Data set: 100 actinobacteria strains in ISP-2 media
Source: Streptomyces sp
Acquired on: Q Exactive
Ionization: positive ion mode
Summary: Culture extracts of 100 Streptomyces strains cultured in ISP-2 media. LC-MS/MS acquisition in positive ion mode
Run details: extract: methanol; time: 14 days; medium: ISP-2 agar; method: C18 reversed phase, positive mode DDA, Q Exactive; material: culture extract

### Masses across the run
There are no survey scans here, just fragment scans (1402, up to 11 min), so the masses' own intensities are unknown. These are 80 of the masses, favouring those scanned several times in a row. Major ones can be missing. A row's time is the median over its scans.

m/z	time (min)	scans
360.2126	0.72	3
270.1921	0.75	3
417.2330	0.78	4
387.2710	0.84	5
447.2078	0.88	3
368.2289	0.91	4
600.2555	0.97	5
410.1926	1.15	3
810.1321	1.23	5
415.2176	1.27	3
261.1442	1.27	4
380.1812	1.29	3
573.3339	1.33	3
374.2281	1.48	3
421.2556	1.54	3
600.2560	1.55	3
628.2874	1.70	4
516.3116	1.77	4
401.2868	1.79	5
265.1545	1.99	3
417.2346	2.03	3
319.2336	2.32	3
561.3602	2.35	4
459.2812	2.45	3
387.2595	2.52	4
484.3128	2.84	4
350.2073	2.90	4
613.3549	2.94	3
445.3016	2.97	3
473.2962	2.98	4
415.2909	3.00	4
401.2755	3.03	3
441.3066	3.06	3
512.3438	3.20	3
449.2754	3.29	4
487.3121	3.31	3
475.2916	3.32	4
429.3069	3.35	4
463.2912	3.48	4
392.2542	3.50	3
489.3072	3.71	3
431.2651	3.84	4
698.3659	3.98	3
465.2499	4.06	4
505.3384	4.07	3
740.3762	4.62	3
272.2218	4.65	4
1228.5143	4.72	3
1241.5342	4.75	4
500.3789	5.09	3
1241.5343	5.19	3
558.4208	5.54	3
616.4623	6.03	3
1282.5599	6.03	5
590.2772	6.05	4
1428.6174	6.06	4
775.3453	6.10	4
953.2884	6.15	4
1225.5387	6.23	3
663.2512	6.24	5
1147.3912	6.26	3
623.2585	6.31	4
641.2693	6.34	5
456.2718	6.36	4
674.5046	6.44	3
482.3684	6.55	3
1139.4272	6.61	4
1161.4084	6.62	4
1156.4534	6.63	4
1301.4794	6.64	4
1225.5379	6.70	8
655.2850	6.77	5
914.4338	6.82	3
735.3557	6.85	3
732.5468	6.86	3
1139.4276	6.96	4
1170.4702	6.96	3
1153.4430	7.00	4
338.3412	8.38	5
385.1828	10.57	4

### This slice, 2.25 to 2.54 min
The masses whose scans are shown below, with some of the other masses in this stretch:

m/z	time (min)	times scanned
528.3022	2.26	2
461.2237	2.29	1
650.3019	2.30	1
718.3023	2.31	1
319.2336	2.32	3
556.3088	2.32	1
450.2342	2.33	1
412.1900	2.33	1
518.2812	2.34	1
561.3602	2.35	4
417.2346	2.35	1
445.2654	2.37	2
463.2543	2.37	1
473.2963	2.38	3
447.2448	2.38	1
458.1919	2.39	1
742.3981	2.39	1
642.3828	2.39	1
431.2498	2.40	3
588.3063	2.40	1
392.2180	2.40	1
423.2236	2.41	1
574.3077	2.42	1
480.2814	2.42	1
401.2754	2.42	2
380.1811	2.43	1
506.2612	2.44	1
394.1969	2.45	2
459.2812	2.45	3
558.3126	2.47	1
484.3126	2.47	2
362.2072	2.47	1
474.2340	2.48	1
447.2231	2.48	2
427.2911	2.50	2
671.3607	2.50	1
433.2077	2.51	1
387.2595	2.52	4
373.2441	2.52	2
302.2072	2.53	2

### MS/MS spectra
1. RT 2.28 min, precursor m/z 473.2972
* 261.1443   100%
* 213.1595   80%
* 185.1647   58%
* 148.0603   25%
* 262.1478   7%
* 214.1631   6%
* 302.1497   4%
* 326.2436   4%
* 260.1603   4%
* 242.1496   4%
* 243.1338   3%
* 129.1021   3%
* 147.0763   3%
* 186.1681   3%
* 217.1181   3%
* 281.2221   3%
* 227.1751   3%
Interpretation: Ion C22H41N4O7+, likely [M+H]+ of C22H40N4O7; structure open. Estimated probability 0.99.
Peak formulas, by exact mass: 148.0603 = C5H10NO4+ | 185.1647 = C10H21N2O+ | 213.1595 = C11H21N2O2+ | 261.1443 = C11H21N2O5+ | 326.2436 = C17H32N3O3+

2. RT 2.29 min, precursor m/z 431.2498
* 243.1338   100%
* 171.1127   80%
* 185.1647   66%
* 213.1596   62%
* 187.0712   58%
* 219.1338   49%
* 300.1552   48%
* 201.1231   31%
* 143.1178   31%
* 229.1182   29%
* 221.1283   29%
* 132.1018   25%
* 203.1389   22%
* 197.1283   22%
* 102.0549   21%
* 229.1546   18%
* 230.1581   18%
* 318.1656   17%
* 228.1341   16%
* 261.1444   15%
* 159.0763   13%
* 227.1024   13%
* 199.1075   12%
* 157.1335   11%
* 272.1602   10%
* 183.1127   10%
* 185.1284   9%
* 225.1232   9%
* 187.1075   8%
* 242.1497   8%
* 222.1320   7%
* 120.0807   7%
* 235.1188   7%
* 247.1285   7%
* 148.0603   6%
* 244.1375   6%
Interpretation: Ion C19H35N4O7+, likely [M+H]+ of C19H34N4O7; structure open. Estimated probability 0.87.
Peak formulas, by exact mass: 102.0549 = C4H8NO2+ | 120.0807 = C8H10N+ | 132.1018 = C6H14NO2+ | 143.1178 = C7H15N2O+ | 148.0603 = C5H10NO4+ | 157.1335 = C8H17N2O+ | 159.0763 = C6H11N2O3+ | 171.1127 = C8H15N2O2+ | 183.1127 = C9H15N2O2+ | 185.1284 = C9H17N2O2+ | 185.1647 = C10H21N2O+ | 187.0712 = C7H11N2O4+ | 187.1075 = C8H15N2O3+ | 197.1283 = C10H17N2O2+ | 199.1075 = C9H15N2O3+ | 201.1231 = C9H17N2O3+ | 203.1389 = C9H19N2O3+ | 213.1596 = C11H21N2O2+ | 219.1338 = C9H19N2O4+ | 221.1283 = C12H17N2O2+ | 225.1232 = C11H17N2O3+ | 227.1024 = C10H15N2O4+ | 228.1341 = C10H18N3O3+ | 229.1182 = C10H17N2O4+ | 229.1546 = C11H21N2O3+ | 242.1497 = C11H20N3O3+ | 243.1338 = C11H19N2O4+ | 247.1285 = C10H19N2O5+ | 261.1444 = C11H21N2O5+ | 272.1602 = C12H22N3O4+ | 300.1552 = C13H22N3O5+ | 318.1656 = C13H24N3O6+

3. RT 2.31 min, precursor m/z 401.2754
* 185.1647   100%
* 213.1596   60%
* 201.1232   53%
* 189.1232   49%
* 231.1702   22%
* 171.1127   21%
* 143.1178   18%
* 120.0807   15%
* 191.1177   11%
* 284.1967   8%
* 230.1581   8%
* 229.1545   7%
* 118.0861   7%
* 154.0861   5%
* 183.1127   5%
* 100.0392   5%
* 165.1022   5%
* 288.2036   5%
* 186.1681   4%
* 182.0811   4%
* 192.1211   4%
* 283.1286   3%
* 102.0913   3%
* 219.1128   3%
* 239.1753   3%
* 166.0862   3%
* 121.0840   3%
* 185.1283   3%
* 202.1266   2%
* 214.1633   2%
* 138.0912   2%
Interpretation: Ion C19H37N4O5+, likely [M+H]+ of C19H36N4O5; structure open. Estimated probability 0.79.
Peak formulas, by exact mass: 100.0392 = C4H6NO2+ | 118.0861 = C5H12NO2+ | 120.0807 = C8H10N+ | 143.1178 = C7H15N2O+ | 154.0861 = C8H12NO2+ | 165.1022 = C9H13N2O+ | 171.1127 = C8H15N2O2+ | 183.1127 = C9H15N2O2+ | 185.1647 = C10H21N2O+ | 189.1232 = C8H17N2O3+ | 191.1177 = C11H15N2O+ | 201.1232 = C9H17N2O3+ | 213.1596 = C11H21N2O2+ | 229.1545 = C11H21N2O3+ | 231.1702 = C11H23N2O3+ | 284.1967 = C14H26N3O3+

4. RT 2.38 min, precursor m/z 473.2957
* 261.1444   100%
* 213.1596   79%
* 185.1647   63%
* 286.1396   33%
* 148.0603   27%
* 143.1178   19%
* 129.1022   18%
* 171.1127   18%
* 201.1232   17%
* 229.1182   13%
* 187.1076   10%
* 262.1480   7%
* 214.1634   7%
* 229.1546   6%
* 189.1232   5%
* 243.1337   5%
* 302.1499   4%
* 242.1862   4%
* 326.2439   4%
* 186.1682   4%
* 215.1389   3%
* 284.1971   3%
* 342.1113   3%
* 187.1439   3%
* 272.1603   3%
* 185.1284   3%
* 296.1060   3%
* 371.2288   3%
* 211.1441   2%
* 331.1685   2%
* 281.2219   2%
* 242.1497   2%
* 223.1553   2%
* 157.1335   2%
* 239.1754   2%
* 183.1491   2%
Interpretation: Ion C22H41N4O7+, likely [M+H]+ of C22H40N4O7; structure open. Estimated probability 0.96.
Peak formulas, by exact mass: 129.1022 = C6H13N2O+ | 143.1178 = C7H15N2O+ | 148.0603 = C5H10NO4+ | 171.1127 = C8H15N2O2+ | 185.1647 = C10H21N2O+ | 187.1076 = C8H15N2O3+ | 189.1232 = C8H17N2O3+ | 201.1232 = C9H17N2O3+ | 213.1596 = C11H21N2O2+ | 229.1182 = C10H17N2O4+ | 229.1546 = C11H21N2O3+ | 242.1862 = C12H24N3O2+ | 243.1337 = C11H19N2O4+ | 261.1444 = C11H21N2O5+ | 286.1396 = C12H20N3O5+ | 326.2439 = C17H32N3O3+

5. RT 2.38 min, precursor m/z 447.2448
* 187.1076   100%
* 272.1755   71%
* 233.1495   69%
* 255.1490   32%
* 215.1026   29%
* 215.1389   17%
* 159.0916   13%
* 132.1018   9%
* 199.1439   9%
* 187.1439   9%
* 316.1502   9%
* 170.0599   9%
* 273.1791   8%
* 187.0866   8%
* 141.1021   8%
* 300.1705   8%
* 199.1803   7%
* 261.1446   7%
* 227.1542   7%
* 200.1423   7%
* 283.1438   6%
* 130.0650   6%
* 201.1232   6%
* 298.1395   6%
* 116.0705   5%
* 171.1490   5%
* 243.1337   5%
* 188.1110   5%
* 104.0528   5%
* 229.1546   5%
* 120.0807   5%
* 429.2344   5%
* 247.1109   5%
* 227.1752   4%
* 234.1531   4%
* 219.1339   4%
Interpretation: Best ion formula, uncertain: C19H35N4O8+. Estimated probability 0.59.
Peak formulas, by exact mass: 116.0705 = C5H10NO2+ | 120.0807 = C8H10N+ | 130.0650 = C9H8N+ | 132.1018 = C6H14NO2+ | 141.1021 = C7H13N2O+ | 159.0916 = C10H11N2+ | 170.0599 = C11H8NO+ | 171.1490 = C9H19N2O+ | 187.0866 = C11H11N2O+ | 187.1076 = C8H15N2O3+ | 187.1439 = C9H19N2O2+ | 199.1439 = C10H19N2O2+ | 199.1803 = C11H23N2O+ | 200.1423 = C14H18N+ | 201.1232 = C9H17N2O3+ | 215.1026 = C9H15N2O4+ | 215.1389 = C10H19N2O3+ | 227.1542 = C15H19N2+ | 227.1752 = C12H23N2O2+ | 229.1546 = C11H21N2O3+ | 233.1495 = C10H21N2O4+ | 243.1337 = C11H19N2O4+ | 255.1490 = C16H19N2O+ | 261.1446 = C11H21N2O5+ | 272.1755 = C16H22N3O+ | 283.1438 = C17H19N2O2+ | 298.1395 = C13H20N3O5+ | 300.1705 = C17H22N3O2+ | 316.1502 = C13H22N3O6+ | 429.2344 = C19H33N4O7+

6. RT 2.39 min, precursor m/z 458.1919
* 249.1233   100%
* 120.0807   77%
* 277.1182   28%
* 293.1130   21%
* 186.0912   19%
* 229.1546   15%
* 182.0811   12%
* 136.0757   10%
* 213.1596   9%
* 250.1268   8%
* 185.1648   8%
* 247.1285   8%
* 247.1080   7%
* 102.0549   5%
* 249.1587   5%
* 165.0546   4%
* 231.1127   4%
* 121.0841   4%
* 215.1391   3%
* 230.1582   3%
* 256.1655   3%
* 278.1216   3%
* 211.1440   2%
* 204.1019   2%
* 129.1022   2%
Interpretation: Ion C23H28N3O7+, likely [M+H]+ of C23H27N3O7; structure open. Estimated probability 0.98.
Peak formulas, by exact mass: 102.0549 = C4H8NO2+ | 120.0807 = C8H10N+ | 136.0757 = C8H10NO+ | 165.0546 = C9H9O3+ | 182.0811 = C9H12NO3+ | 185.1648 = C10H21N2O+ | 186.0912 = C12H12NO+ | 213.1596 = C11H21N2O2+ | 229.1546 = C11H21N2O3+ | 231.1127 = C13H15N2O2+ | 247.1080 = C13H15N2O3+ | 247.1285 = C10H19N2O5+ | 249.1233 = C13H17N2O3+ | 249.1587 = C14H21N2O2+ | 277.1182 = C14H17N2O4+ | 293.1130 = C14H17N2O5+
Possible structures for C23H27N3O7 [M+H]+ (probability): Phe-Glu-Tyr, NC(Cc1ccccc1)C(=O)NC(CCC(=O)O)C(=O)NC(Cc1ccc(O)cc1)C(=O)O, p=0.44 | Glu-Phe-Tyr, NC(CCC(=O)O)C(=O)NC(Cc1ccccc1)C(=O)NC(Cc1ccc(O)cc1)C(=O)O, p=0.03 | other, p=0.53

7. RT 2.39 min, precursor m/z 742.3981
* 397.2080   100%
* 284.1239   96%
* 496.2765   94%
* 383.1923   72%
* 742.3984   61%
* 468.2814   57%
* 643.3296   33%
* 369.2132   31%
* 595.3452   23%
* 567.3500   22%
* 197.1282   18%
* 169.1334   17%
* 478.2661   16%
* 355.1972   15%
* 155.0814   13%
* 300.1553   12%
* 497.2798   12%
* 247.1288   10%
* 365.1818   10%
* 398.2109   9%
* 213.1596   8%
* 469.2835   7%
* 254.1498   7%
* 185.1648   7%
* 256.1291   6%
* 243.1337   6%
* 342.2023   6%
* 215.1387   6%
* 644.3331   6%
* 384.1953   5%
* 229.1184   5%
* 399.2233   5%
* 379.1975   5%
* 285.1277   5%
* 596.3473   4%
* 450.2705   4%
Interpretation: Tentatively CCC(C)C(NC(=O)C(CCC(=O)O)NC(=O)CNC(=O)C1CCCN1C(=O)C(N)C(C)C)C(=O)NC(C(=O)NC(CCC(=O)O)C(=O)O)C(C)C or a related isomer (C33H55N7O12, [M+H]+). Estimated probability 0.53.
Peak formulas, by exact mass: 155.0814 = C7H11N2O2+ | 169.1334 = C9H17N2O+ | 185.1648 = C10H21N2O+ | 197.1282 = C10H17N2O2+ | 213.1596 = C11H21N2O2+ | 215.1387 = C10H19N2O3+ | 243.1337 = C11H19N2O4+ | 247.1288 = C10H19N2O5+ | 254.1498 = C12H20N3O3+ | 256.1291 = C11H18N3O4+ | 643.3296 = C28H47N6O11+ | 742.3984 = C33H56N7O12+ (precursor)

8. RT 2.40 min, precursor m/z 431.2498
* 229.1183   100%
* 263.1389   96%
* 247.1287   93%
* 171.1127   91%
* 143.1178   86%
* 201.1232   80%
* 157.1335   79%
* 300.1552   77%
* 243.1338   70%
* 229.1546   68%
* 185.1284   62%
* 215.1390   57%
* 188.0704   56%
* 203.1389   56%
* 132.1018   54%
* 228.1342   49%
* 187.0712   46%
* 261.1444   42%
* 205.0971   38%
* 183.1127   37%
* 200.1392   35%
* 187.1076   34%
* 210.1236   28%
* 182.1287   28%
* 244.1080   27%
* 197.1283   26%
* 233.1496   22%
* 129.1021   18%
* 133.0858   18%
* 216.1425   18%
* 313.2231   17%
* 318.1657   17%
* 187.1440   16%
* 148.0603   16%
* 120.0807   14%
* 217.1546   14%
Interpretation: Best ion formula, uncertain: C19H35N4O7+. Estimated probability 0.78.
Peak formulas, by exact mass: 120.0807 = C8H10N+ | 129.1021 = C6H13N2O+ | 132.1018 = C6H14NO2+ | 133.0858 = C6H13O3+ | 143.1178 = C7H15N2O+ | 148.0603 = C5H10NO4+ | 157.1335 = C8H17N2O+ | 171.1127 = C8H15N2O2+ | 182.1287 = C9H16N3O+ | 183.1127 = C9H15N2O2+ | 185.1284 = C9H17N2O2+ | 187.0712 = C7H11N2O4+ | 187.1076 = C8H15N2O3+ | 187.1440 = C9H19N2O2+ | 188.0704 = C11H10NO2+ | 197.1283 = C10H17N2O2+ | 200.1392 = C9H18N3O2+ | 201.1232 = C9H17N2O3+ | 203.1389 = C9H19N2O3+ | 205.0971 = C11H13N2O2+ | 210.1236 = C10H16N3O2+ | 215.1390 = C10H19N2O3+ | 217.1546 = C10H21N2O3+ | 228.1342 = C10H18N3O3+ | 229.1183 = C10H17N2O4+ | 229.1546 = C11H21N2O3+ | 233.1496 = C10H21N2O4+ | 243.1338 = C11H19N2O4+ | 247.1287 = C10H19N2O5+ | 261.1444 = C11H21N2O5+ | 300.1552 = C13H22N3O5+ | 313.2231 = C15H29N4O3+ | 318.1657 = C13H24N3O6+

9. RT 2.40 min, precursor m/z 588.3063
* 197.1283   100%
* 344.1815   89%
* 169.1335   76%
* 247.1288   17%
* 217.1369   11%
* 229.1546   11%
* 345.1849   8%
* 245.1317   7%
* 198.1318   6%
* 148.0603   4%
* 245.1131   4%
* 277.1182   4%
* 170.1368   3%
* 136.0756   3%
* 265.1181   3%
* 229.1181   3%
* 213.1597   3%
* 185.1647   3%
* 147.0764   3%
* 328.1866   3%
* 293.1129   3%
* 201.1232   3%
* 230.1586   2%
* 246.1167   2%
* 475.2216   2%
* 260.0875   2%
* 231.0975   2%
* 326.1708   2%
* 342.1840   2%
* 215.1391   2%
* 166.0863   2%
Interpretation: Ion C26H46N5O8S+, likely [M+H]+ of C26H45N5O8S; structure open. Estimated probability 0.80.
Peak formulas, by exact mass: 169.1335 = C9H17N2O+ | 197.1283 = C10H17N2O2+ | 217.1369 = C10H21N2OS+ | 229.1546 = C11H21N2O3+ | 247.1288 = C10H19N2O5+ | 344.1815 = C15H26N3O6+
Possible structures for C26H45N5O8S [M+H]+ (probability): CCC(C)C(NC(=O)C(N)CCSC)C(=O)N1CCCC1C(=O)NC(C(=O)NC(CCC(=O)O)C(=O)O)C(C)C (in silico), p=0.11 | other, p=0.89

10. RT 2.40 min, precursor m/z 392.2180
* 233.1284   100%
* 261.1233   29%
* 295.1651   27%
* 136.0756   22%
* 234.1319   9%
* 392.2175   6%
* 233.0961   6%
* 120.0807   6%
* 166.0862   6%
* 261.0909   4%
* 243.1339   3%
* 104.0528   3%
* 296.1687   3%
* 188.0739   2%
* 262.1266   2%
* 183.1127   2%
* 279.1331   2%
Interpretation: Ion C20H30N3O5+, likely [M+H]+ of C20H29N3O5; structure open. Estimated probability 0.70.
Peak formulas, by exact mass: 120.0807 = C8H10N+ | 136.0756 = C8H10NO+ | 166.0862 = C9H12NO2+ | 233.0961 = C17H13O+ | 233.1284 = C13H17N2O2+ | 261.1233 = C14H17N2O3+ | 295.1651 = C15H23N2O4+ | 392.2175 = C20H30N3O5+ (precursor)
Possible structures for C20H29N3O5 [M+H]+ (probability): Tyr-Pro-Ile, CCC(C)C(NC(=O)C1CCCN1C(=O)C(N)Cc1ccc(O)cc1)C(=O)O, p=0.08 | Pro-Tyr-Ile, CCC(C)C(NC(=O)C(Cc1ccc(O)cc1)NC(=O)C1CCCN1)C(=O)O, p=0.05 | other, p=0.87

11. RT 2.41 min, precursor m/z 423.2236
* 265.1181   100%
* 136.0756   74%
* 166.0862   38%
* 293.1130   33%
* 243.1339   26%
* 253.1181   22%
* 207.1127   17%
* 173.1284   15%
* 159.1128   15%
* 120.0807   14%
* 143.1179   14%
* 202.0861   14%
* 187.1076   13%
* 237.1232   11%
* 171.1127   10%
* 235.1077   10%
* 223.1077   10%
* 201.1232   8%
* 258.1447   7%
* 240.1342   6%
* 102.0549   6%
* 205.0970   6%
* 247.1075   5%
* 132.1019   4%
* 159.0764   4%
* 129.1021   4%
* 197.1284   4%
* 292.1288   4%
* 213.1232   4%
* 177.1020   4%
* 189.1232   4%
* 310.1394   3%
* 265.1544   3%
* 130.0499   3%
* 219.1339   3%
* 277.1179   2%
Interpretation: Ion C20H31N4O6+, likely [M+H]+ of C20H30N4O6; structure open. Estimated probability 0.91.
Peak formulas, by exact mass: 102.0549 = C4H8NO2+ | 120.0807 = C8H10N+ | 129.1021 = C6H13N2O+ | 132.1019 = C6H14NO2+ | 136.0756 = C8H10NO+ | 143.1179 = C7H15N2O+ | 159.0764 = C6H11N2O3+ | 159.1128 = C7H15N2O2+ | 166.0862 = C9H12NO2+ | 171.1127 = C8H15N2O2+ | 173.1284 = C8H17N2O2+ | 187.1076 = C8H15N2O3+ | 201.1232 = C9H17N2O3+ | 202.0861 = C12H12NO2+ | 205.0970 = C11H13N2O2+ | 207.1127 = C11H15N2O2+ | 223.1077 = C11H15N2O3+ | 235.1077 = C12H15N2O3+ | 237.1232 = C12H17N2O3+ | 240.1342 = C11H18N3O3+ | 243.1339 = C11H19N2O4+ | 247.1075 = C13H15N2O3+ | 253.1181 = C12H17N2O4+ | 258.1447 = C11H20N3O4+ | 265.1181 = C13H17N2O4+ | 293.1130 = C14H17N2O5+

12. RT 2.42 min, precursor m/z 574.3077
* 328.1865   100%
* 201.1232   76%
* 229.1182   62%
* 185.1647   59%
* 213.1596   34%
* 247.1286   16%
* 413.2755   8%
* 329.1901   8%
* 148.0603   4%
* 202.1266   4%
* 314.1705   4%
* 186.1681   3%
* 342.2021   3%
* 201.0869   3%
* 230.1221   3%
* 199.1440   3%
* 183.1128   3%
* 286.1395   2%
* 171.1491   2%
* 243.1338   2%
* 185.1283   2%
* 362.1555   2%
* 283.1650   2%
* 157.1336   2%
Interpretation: Ion C25H44N5O10+, likely [M+H]+ of C25H43N5O10; structure open. Estimated probability 1.00. Class: Carboxylic acids and derivatives.
Peak formulas, by exact mass: 148.0603 = C5H10NO4+ | 185.1647 = C10H21N2O+ | 201.1232 = C9H17N2O3+ | 213.1596 = C11H21N2O2+ | 229.1182 = C10H17N2O4+ | 247.1286 = C10H19N2O5+ | 328.1865 = C15H26N3O5+

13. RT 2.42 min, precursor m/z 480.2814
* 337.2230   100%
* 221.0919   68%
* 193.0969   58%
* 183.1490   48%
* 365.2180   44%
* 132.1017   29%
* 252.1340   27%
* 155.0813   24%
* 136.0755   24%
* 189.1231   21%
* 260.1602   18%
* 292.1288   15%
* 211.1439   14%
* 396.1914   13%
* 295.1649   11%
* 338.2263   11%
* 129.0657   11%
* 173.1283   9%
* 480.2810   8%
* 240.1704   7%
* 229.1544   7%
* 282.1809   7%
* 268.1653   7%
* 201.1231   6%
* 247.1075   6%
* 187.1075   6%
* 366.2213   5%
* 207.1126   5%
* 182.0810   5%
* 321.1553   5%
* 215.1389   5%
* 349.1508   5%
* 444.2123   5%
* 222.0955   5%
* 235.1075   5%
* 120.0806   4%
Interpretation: Best ion formula, uncertain: C23H38N5O6+. Estimated probability 0.56.
Peak formulas, by exact mass: 120.0806 = C8H10N+ | 129.0657 = C5H9N2O2+ | 132.1017 = C6H14NO2+ | 136.0755 = C8H10NO+ | 155.0813 = C7H11N2O2+ | 173.1283 = C8H17N2O2+ | 182.0810 = C9H12NO3+ | 183.1490 = C10H19N2O+ | 187.1075 = C8H15N2O3+ | 189.1231 = C8H17N2O3+ | 193.0969 = C10H13N2O2+ | 201.1231 = C9H17N2O3+ | 207.1126 = C11H15N2O2+ | 211.1439 = C11H19N2O2+ | 215.1389 = C10H19N2O3+ | 221.0919 = C11H13N2O3+ | 229.1544 = C11H21N2O3+ | 235.1075 = C12H15N2O3+ | 240.1704 = C12H22N3O2+ | 247.1075 = C13H15N2O3+ | 252.1340 = C12H18N3O3+ | 260.1602 = C11H22N3O4+ | 268.1653 = C13H22N3O3+ | 282.1809 = C14H24N3O3+ | 292.1288 = C14H18N3O4+ | 295.1649 = C15H23N2O4+ | 321.1553 = C15H21N4O4+ | 337.2230 = C17H29N4O3+ | 349.1508 = C16H21N4O5+ | 365.2180 = C18H29N4O4+ | 480.2810 = C23H38N5O6+ (precursor)

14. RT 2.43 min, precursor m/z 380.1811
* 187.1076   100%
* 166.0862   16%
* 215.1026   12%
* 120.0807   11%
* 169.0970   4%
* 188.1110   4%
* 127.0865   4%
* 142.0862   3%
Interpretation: Likely Asp-Val-Phe, CC(C)C(NC(=O)C(N)CC(=O)O)C(=O)NC(Cc1ccccc1)C(=O)O or a close isomer (C18H25N3O6, [M+H]+). Estimated probability 0.71. Class: Polypeptides.
Peak formulas, by exact mass: 120.0807 = C8H10N+ | 166.0862 = C9H12NO2+ | 169.0970 = C8H13N2O2+ | 187.1076 = C8H15N2O3+ | 215.1026 = C9H15N2O4+

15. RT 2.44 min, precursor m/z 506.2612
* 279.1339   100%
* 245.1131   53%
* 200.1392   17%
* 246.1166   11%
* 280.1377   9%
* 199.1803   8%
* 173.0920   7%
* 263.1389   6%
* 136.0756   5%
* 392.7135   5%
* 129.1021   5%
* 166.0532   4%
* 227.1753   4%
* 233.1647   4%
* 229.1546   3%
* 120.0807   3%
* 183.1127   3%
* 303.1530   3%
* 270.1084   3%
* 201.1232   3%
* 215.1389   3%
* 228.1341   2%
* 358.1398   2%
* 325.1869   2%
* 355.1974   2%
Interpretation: Best ion formula, uncertain: C24H36N5O7+. This ion alone may not settle the call. Estimated probability 0.81.
Peak formulas, by exact mass: 129.1021 = C6H13N2O+ | 136.0756 = C8H10NO+ | 173.0920 = C7H13N2O3+ | 199.1803 = C11H23N2O+ | 200.1392 = C9H18N3O2+ | 227.1753 = C12H23N2O2+ | 233.1647 = C14H21N2O+ | 245.1131 = C10H17N2O5+ | 263.1389 = C14H19N2O3+ | 279.1339 = C14H19N2O4+

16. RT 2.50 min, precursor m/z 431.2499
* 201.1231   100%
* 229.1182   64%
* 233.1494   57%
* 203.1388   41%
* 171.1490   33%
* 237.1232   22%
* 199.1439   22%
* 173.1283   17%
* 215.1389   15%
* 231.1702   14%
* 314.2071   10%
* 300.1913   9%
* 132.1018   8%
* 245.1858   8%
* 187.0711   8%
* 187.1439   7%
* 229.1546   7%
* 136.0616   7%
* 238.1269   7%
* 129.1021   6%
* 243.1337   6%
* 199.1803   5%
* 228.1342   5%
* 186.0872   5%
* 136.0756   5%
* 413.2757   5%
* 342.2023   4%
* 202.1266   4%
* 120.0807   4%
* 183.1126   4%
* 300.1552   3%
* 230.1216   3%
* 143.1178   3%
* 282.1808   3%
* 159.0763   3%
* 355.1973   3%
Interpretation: Ion C19H35N4O7+, likely [M+H]+ of C19H34N4O7; structure open. This scan alone may not settle the call. Estimated probability 0.91.
Peak formulas, by exact mass: 120.0807 = C8H10N+ | 129.1021 = C6H13N2O+ | 132.1018 = C6H14NO2+ | 136.0756 = C8H10NO+ | 171.1490 = C9H19N2O+ | 173.1283 = C8H17N2O2+ | 186.0872 = C7H12N3O3+ | 187.0711 = C7H11N2O4+ | 187.1439 = C9H19N2O2+ | 199.1439 = C10H19N2O2+ | 199.1803 = C11H23N2O+ | 201.1231 = C9H17N2O3+ | 203.1388 = C9H19N2O3+ | 215.1389 = C10H19N2O3+ | 228.1342 = C10H18N3O3+ | 229.1182 = C10H17N2O4+ | 229.1546 = C11H21N2O3+ | 231.1702 = C11H23N2O3+ | 233.1494 = C10H21N2O4+ | 237.1232 = C12H17N2O3+ | 243.1337 = C11H19N2O4+ | 245.1858 = C12H25N2O3+ | 300.1913 = C14H26N3O4+ | 314.2071 = C15H28N3O4+ | 342.2023 = C16H28N3O5+

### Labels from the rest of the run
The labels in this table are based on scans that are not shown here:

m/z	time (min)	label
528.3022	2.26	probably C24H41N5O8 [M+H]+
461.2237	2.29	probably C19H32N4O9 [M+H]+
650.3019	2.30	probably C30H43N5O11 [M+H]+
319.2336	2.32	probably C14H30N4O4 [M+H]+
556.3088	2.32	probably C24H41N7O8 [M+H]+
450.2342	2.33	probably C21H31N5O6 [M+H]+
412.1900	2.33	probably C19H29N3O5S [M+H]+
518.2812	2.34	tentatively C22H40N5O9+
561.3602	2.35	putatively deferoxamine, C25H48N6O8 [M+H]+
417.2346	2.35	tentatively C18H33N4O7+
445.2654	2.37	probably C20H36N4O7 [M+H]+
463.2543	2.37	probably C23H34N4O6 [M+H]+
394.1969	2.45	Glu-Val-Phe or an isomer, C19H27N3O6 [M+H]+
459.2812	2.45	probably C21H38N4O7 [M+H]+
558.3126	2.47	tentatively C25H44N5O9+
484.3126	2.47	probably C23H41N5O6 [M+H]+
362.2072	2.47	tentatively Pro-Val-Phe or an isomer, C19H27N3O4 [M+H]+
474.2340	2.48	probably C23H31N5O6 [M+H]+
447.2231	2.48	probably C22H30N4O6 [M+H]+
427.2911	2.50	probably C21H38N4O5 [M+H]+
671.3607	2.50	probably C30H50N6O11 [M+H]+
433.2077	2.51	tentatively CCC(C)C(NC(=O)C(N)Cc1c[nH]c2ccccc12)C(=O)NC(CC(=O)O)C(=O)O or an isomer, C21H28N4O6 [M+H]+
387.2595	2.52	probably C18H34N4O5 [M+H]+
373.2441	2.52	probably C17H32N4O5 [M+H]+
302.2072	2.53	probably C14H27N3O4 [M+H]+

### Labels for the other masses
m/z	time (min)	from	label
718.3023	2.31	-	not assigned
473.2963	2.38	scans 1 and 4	probably C22H40N4O7 [M+H]+
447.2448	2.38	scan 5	tentatively C19H35N4O8+
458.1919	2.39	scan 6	probably C23H27N3O7 [M+H]+
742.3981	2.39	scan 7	tentatively CCC(C)C(NC(=O)C(CCC(=O)O)NC(=O)CNC(=O)C1CCCN1C(=O)C(N)C(C)C)C(=O)NC(C(=O)NC(CCC(=O)O)C(=O)O)C(C)C or an isomer, C33H55N7O12 [M+H]+
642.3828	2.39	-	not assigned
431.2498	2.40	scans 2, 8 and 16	probably C19H34N4O7 [M+H]+
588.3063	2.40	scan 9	probably C26H45N5O8S [M+H]+
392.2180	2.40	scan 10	probably C20H29N3O5 [M+H]+
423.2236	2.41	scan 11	probably C20H30N4O6 [M+H]+
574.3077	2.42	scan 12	probably C25H43N5O10 [M+H]+
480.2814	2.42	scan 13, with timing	probably [M+NH4]+ of the molecule that gives 463.2543 (C23H34N4O6)
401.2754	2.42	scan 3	probably C19H36N4O5 [M+H]+
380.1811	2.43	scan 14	likely Asp-Val-Phe or an isomer, C18H25N3O6 [M+H]+
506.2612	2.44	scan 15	tentatively C24H36N5O7+

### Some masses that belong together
- At 2.37 min, 2 masses probably come from one molecule, C23H34N4O6: 463.2543 [M+H]+ and 480.2814 [M+NH4]+.